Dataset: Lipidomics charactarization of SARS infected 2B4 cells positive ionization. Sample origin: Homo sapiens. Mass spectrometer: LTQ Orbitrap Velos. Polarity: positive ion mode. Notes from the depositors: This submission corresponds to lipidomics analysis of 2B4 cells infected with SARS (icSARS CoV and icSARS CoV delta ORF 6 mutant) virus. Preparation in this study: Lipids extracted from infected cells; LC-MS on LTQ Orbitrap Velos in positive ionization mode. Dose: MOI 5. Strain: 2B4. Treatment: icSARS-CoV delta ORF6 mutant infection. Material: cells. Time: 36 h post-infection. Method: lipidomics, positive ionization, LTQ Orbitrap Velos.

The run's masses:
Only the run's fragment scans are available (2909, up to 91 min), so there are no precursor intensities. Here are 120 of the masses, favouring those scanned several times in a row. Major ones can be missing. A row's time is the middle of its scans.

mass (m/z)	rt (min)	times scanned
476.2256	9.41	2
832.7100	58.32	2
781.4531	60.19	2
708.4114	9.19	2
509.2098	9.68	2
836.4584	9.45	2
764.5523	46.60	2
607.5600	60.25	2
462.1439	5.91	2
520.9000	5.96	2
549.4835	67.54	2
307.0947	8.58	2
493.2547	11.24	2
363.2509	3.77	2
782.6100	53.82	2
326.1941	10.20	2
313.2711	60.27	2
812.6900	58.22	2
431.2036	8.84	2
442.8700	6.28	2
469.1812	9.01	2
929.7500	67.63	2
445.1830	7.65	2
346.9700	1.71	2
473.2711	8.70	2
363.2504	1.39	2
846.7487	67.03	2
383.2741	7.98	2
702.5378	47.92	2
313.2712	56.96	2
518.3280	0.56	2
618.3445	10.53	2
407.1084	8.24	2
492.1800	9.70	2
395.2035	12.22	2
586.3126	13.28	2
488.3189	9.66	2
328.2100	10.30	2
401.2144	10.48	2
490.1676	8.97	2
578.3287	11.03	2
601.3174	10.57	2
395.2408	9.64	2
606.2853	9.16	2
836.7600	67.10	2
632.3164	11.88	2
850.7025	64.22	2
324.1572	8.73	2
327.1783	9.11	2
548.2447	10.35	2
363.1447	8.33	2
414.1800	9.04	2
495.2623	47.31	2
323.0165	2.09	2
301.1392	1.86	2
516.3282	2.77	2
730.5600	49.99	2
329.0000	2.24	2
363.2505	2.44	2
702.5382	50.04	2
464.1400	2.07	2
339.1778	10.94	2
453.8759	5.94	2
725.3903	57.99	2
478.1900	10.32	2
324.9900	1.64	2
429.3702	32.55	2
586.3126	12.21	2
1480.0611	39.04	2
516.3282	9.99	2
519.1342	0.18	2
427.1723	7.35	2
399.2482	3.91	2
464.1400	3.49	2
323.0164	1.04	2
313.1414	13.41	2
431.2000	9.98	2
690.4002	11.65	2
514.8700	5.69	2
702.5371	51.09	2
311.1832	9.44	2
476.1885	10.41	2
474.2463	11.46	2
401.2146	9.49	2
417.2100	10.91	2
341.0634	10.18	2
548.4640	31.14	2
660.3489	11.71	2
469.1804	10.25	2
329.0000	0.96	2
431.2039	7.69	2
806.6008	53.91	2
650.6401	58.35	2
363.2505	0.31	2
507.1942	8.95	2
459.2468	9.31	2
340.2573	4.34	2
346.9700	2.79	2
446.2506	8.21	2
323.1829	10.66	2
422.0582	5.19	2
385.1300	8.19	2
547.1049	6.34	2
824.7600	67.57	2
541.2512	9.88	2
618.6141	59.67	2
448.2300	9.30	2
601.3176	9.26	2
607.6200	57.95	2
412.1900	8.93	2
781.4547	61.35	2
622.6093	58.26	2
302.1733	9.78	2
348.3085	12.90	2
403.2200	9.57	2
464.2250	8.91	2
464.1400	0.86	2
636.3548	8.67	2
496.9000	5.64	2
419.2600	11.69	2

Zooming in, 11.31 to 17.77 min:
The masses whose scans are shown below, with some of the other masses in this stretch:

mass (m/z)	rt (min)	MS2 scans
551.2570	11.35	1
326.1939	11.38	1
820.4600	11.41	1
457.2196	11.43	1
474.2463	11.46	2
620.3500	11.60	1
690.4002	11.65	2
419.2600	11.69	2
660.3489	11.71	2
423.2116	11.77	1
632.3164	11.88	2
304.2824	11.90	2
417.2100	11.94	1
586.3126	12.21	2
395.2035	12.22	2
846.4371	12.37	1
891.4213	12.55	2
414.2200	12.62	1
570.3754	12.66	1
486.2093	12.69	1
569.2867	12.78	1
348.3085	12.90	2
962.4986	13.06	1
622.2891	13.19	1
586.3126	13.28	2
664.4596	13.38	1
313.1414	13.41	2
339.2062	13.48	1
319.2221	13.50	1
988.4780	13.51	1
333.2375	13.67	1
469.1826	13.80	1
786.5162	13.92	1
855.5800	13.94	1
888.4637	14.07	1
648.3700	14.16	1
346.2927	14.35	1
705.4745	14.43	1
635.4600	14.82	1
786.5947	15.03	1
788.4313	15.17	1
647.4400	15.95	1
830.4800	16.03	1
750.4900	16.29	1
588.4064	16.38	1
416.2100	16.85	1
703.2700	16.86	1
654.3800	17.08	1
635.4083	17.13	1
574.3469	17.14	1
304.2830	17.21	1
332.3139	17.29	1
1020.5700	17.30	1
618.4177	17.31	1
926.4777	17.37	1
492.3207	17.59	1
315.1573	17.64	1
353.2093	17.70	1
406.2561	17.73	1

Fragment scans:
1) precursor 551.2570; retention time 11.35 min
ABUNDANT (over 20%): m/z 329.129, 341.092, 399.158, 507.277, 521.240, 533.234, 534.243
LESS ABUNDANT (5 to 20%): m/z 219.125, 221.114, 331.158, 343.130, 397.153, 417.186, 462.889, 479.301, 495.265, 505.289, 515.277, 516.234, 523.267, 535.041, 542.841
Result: Ion formula probably C30H40NaO8+. A better scan would help confirm this.

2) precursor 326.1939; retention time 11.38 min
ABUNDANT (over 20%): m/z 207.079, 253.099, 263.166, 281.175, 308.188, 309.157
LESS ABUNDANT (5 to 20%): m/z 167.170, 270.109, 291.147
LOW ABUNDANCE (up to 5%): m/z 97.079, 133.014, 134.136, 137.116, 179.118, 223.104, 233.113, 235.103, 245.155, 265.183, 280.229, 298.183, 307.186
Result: Ion formula probably C17H28NO5+. A better scan would help confirm this. Some main peaks are unassigned, so the spectrum may be mixed.

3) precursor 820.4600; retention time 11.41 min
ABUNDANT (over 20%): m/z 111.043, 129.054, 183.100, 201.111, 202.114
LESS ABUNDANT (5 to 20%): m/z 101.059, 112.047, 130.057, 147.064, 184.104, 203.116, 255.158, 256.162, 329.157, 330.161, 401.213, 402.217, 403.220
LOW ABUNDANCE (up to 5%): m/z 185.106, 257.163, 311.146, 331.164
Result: Ion formula probably C40H68NO16+. The selected precursor is its M+2 isotope peak. Confidence 0.51.

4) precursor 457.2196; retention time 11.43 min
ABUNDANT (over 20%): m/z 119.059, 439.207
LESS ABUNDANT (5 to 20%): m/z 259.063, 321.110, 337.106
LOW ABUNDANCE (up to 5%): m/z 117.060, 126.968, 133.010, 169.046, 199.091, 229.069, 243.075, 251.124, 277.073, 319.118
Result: Ion formula probably C26H33O7+. This ion alone may not settle the call. Some main peaks are unassigned, so the spectrum may be mixed.

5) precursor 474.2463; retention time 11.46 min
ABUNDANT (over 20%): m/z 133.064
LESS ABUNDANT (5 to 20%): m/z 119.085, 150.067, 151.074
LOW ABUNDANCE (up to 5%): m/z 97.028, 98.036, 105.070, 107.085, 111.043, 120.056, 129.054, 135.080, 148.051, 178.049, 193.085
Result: Ion formula probably C26H36NO7+. A better scan would help confirm this. Confidence 0.74.
Assigned peaks: 151.074 C9H11O2+ | 133.064 C9H9O+ | 119.085 C9H11+

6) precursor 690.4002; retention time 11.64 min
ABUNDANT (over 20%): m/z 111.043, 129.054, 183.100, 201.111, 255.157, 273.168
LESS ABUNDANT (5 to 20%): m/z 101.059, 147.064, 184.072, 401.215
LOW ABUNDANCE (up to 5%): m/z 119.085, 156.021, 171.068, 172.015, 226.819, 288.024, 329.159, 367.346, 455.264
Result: Ranked ion formulas (unconfirmed): C34H60NO13+, score 0.11; C41H56NO8+, score 0.09.

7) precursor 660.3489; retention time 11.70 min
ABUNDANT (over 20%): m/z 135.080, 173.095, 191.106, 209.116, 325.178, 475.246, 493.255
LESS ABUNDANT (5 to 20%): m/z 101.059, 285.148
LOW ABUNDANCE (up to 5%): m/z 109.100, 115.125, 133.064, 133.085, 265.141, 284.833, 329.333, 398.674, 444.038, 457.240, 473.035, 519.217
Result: [M+NH4]+ of C39H46O8, probably CC(C)(c1ccc(OCC(O)CO)cc1)c1ccc(OCC(O)COc2ccc(C(C)(C)c3ccc(OCC4CO4)cc3)cc2)cc1. Confidence 0.77. Likely class: Benzene and substituted derivatives.
Ranked candidates for C39H46O8 [M+NH4]+: CC(C)(c1ccc(OCC(O)CO)cc1)c1ccc(OCC(O)COc2ccc(C(C)(C)c3ccc(OCC4CO4)cc3)cc2)cc1 (77%) | not listed (23%)
Assigned peaks: 493.255 C30H37O6+ | 475.246 C30H35O5+ | 325.178 C21H25O3+ | 285.148 C18H21O3+ | 209.116 C12H17O3+ from *C(C)(C)c1ccc(OCC(O)CO)cc1 | 191.106 C12H15O2+ from *C(C)(C)c1ccc(OCC2CO2)cc1 | 173.095 C12H13O+ | 135.080 C9H11O+ | 133.064 C9H9O+ | 101.059 C5H9O2+

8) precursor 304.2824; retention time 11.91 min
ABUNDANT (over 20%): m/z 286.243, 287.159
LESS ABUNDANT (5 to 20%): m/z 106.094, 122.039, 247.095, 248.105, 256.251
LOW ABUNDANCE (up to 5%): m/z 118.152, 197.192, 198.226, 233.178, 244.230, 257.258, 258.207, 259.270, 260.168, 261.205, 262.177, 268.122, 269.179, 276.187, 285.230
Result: The ion is C17H38NO3+. A better scan would help confirm this. Some main peaks are unassigned, so the spectrum may be mixed.

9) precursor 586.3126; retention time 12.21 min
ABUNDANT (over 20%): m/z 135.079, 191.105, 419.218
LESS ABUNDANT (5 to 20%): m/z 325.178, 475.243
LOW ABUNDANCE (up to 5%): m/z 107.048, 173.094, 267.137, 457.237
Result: Likely formula C36H40O6 ([M+NH4]+, ion C36H44NO6+). Confidence 0.99. Likely class: Benzene and substituted derivatives.
Ranked candidates for C36H40O6 [M+NH4]+: CC(C)(c1ccc(O)cc1)c1ccc(OCC(O)COc2ccc(C(C)(C)c3ccc(OCC4CO4)cc3)cc2)cc1 (56%) | CC1(C)c2ccc(cc2)OCC(O)COc2ccc(cc2)C(C)(C)c2ccc(cc2)OCC(O)COc2ccc1cc2 (12%) | not listed (32%)
Assigned peaks: 475.243 C30H35O5+ | 419.218 C27H31O4+ | 325.178 C21H25O3+ | 191.105 C12H15O2+ | 135.079 C9H11O+

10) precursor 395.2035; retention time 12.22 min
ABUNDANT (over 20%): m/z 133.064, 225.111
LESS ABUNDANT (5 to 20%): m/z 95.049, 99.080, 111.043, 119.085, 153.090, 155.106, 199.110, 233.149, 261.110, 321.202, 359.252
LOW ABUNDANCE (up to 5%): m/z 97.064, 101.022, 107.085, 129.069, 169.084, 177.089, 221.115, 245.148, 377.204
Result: Ranked ion formulas (unconfirmed): C21H31O7+, score 0.39; C19H32NaO7+, score 0.09.

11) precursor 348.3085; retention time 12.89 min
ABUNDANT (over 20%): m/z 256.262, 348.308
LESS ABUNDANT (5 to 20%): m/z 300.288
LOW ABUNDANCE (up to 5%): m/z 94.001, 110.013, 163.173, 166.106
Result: Likely formula C19H41NO4 ([M+H]+, ion C19H42NO4+). Confidence 0.81. Likely class: Organonitrogen compounds.
Ranked candidates for C19H41NO4 [M+H]+: CCCCCCCCCCCCC[N+]([O-])(CCO)CCOCCO (in silico) (20%) | not listed (80%)
Assigned peaks: 348.308 C19H42NO4+ precursor | 300.288 C18H38NO2+ (CH4O2 lost) | 256.262 C16H34NO+ (C3H8O3 lost) | 166.106 C6H16NO4+

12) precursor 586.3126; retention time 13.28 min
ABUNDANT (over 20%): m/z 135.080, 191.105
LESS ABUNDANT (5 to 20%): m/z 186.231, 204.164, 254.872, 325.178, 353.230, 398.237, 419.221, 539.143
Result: Tentatively CC(C)(c1ccc(O)cc1)c1ccc(OCC(O)COc2ccc(C(C)(C)c3ccc(OCC4CO4)cc3)cc2)cc1 or a related isomer (C36H40O6, [M+NH4]+). Confidence 0.52. Likely class: Benzene and substituted derivatives.
Ranked candidates for C36H40O6 [M+NH4]+: CC(C)(c1ccc(O)cc1)c1ccc(OCC(O)COc2ccc(C(C)(C)c3ccc(OCC4CO4)cc3)cc2)cc1 (34%) | CC1(C)c2ccc(cc2)OCC(O)COc2ccc(cc2)C(C)(C)c2ccc(cc2)OCC(O)COc2ccc1cc2 (12%) | not listed (54%)
Assigned peaks: 419.221 C27H31O4+ | 353.230 C20H33O5+ | 325.178 C21H25O3+ | 191.105 C12H15O2+ | 135.080 C9H11O+

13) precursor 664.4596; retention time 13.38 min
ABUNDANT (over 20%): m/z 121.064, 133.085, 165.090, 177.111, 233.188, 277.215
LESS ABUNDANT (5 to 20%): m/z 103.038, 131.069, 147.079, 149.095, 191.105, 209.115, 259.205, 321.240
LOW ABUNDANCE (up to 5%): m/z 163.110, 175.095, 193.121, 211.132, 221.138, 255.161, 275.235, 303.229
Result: Likely formula C34H62O11 ([M+NH4]+, ion C34H66NO11+). Confidence 0.97. Likely class: Benzene and substituted derivatives.
Ranked candidates for C34H62O11 [M+NH4]+: Oxtoxynol-10, CC(C)(C)CC(C)(C)c1ccc(OCCOCCOCCOCCOCCOCCOCCOCCOCCOCCO)cc1 (47%) | CCCCCCCCc1ccc(OCCOCCOCCOCCOCCOCCOCCOCCOCCOCCO)cc1 (9%) | CCCCCC(C)(C)c1ccc(OCCOCCOCCOCCOCCOCCOCCOCCOCCOCCO)cc1 (3%) | not listed (41%)
Assigned peaks: 321.240 C20H33O3+ | 277.215 C18H29O2+ | 259.205 C18H27O+ | 233.188 C16H25O+ | 209.115 C12H17O3+ | 191.105 C12H15O2+ | 177.111 C8H17O4+ | 175.095 C8H15O4+ | 165.090 C10H13O2+ | 149.095 C10H13O+ | 147.079 C10H11O+ | 133.085 C6H13O3+ | 131.069 C6H11O3+ | 121.064 C8H9O+ | 103.038 C4H7O3+

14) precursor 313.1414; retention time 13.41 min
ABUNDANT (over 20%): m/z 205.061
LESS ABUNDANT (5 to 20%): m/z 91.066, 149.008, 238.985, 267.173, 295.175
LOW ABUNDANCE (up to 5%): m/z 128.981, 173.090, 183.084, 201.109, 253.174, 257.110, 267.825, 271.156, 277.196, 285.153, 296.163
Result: The ion is C19H21O4+. A better scan would help confirm this. Some main peaks are unassigned, so the spectrum may be mixed.

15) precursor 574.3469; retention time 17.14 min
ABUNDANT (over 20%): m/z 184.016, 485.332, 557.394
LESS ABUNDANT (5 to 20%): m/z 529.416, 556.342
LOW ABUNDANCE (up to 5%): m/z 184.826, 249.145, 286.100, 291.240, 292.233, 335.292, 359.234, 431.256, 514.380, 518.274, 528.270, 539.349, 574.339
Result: Ranked ion formulas (unconfirmed): C29H53NO8P+, score 0.17.

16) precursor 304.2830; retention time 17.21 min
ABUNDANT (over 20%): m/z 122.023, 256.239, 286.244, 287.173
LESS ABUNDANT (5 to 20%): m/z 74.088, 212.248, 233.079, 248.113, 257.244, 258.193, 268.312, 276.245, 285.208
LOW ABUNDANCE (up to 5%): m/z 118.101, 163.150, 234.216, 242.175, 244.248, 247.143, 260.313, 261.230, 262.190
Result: The ion is C17H38NO3+. A better scan would help confirm this.

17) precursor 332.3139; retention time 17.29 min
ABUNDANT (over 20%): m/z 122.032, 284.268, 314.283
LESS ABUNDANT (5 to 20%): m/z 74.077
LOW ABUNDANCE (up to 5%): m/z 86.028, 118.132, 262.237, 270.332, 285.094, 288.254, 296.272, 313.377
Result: Ion formula probably C19H42NO3+. A better scan would help confirm this.

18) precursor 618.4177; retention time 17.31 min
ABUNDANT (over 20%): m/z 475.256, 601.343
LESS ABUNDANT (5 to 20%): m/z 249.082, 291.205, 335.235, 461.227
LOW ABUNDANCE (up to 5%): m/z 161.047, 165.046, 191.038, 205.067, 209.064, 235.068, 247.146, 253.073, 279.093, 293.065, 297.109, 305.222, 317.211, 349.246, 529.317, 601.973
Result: The ion is C32H60NO10+. A better scan would help confirm this. Some main peaks are unassigned, so the spectrum may be mixed.

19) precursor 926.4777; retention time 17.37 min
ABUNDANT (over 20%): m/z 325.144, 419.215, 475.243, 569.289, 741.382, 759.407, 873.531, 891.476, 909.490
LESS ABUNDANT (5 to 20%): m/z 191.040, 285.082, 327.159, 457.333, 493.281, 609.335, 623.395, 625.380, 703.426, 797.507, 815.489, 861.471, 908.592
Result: The ion is C57H68NO10+. Confidence 0.92. Likely class: Benzene and substituted derivatives. A better scan would help confirm this.
Assigned peaks: 623.395 C38H55O7+ | 569.289 C36H41O6+ | 457.333 C29H45O4+ | 419.215 C27H31O4+ | 327.159 C20H23O4+ | 285.082 C9H17O10+

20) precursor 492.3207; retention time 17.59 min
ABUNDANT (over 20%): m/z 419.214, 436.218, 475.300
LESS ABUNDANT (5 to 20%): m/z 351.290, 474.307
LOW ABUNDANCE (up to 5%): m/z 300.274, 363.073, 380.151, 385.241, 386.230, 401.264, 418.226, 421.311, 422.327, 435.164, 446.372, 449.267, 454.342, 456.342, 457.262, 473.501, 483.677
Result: Ion formula probably C28H47NO4P+. A better scan would help confirm this.

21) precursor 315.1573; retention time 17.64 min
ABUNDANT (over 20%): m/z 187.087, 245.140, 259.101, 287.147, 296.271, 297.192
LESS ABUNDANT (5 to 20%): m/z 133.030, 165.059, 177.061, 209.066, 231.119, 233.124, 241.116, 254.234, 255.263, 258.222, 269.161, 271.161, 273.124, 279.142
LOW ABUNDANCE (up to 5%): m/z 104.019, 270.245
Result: Ion formula probably C19H23O4+. A better scan would help confirm this.

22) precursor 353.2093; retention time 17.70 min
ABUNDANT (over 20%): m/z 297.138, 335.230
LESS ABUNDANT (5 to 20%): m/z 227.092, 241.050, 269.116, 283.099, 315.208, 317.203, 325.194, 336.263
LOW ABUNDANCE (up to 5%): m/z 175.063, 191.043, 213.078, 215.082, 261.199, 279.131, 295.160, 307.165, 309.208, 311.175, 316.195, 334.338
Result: Ion formula probably C23H29O3+. This ion alone may not settle the call. Some main peaks are unassigned, so the spectrum may be mixed.

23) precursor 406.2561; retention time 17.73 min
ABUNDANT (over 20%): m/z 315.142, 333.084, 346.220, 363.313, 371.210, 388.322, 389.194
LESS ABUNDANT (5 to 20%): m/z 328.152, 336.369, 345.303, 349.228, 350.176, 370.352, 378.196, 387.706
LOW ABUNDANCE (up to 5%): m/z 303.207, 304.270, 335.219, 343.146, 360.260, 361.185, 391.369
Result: Ion formula probably C23H36NO5+. A better scan would help confirm this. Some main peaks are unassigned, so the spectrum may be mixed.

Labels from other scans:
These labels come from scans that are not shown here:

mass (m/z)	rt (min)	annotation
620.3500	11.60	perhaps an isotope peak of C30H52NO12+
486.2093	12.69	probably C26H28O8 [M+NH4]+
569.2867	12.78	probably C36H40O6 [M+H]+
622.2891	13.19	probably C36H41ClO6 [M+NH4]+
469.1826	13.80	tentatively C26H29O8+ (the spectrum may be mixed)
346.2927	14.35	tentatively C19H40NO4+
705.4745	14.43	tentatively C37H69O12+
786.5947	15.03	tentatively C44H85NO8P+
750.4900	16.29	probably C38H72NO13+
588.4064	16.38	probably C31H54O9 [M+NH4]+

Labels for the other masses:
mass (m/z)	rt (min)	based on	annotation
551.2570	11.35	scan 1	tentatively C30H40NaO8+
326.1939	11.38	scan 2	tentatively C17H28NO5+ (the spectrum may be mixed)
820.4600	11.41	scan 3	perhaps an isotope peak of C40H68NO16+
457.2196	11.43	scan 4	tentatively C26H33O7+ (the spectrum may be mixed)
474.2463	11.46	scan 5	tentatively C26H36NO7+
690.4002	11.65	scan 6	unknown
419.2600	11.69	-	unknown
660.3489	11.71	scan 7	likely CC(C)(c1ccc(OCC(O)CO)cc1)c1ccc(OCC(O)COc2ccc(C(C)(C)c3ccc(OCC4CO4)cc3)cc2)cc1, C39H46O8 [M+NH4]+, usually a lab contaminant
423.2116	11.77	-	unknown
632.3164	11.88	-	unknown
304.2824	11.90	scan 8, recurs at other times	probably C17H38NO3+ (the spectrum may be mixed) (perhaps background, or a peak's tail)
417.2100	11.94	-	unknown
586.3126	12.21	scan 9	probably C36H40O6 [M+NH4]+
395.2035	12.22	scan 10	unknown
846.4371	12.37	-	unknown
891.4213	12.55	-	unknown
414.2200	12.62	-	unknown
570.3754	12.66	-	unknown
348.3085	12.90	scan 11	probably C19H41NO4 [M+H]+
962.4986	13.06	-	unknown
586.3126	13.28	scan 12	tentatively CC(C)(c1ccc(O)cc1)c1ccc(OCC(O)COc2ccc(C(C)(C)c3ccc(OCC4CO4)cc3)cc2)cc1 or an isomer, C36H40O6 [M+NH4]+, usually a lab contaminant
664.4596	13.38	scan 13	probably C34H62O11 [M+NH4]+
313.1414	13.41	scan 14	probably C19H21O4+ (the spectrum may be mixed)
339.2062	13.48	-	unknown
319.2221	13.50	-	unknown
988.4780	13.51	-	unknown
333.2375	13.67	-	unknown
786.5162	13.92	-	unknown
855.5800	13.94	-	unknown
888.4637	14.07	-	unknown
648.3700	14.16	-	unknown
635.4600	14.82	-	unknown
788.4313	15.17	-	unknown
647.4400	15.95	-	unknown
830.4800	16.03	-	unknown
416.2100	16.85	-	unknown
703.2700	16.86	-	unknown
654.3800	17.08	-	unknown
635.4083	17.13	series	probably an ethoxylated polymer, in a series 44.026 Da apart in neutral mass
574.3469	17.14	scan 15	unknown
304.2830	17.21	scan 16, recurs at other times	probably C17H38NO3+ (perhaps background, or a peak's tail)
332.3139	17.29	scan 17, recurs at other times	tentatively C19H42NO3+ (perhaps background, or a peak's tail)
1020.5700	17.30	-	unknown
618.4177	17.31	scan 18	probably C32H60NO10+ (the spectrum may be mixed)
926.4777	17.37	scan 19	probably C57H68NO10+
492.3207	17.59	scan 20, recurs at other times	tentatively C28H47NO4P+ (perhaps background, or a peak's tail)
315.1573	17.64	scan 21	tentatively C19H23O4+
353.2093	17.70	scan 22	tentatively C23H29O3+ (the spectrum may be mixed)
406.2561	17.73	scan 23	tentatively C23H36NO5+ (the spectrum may be mixed)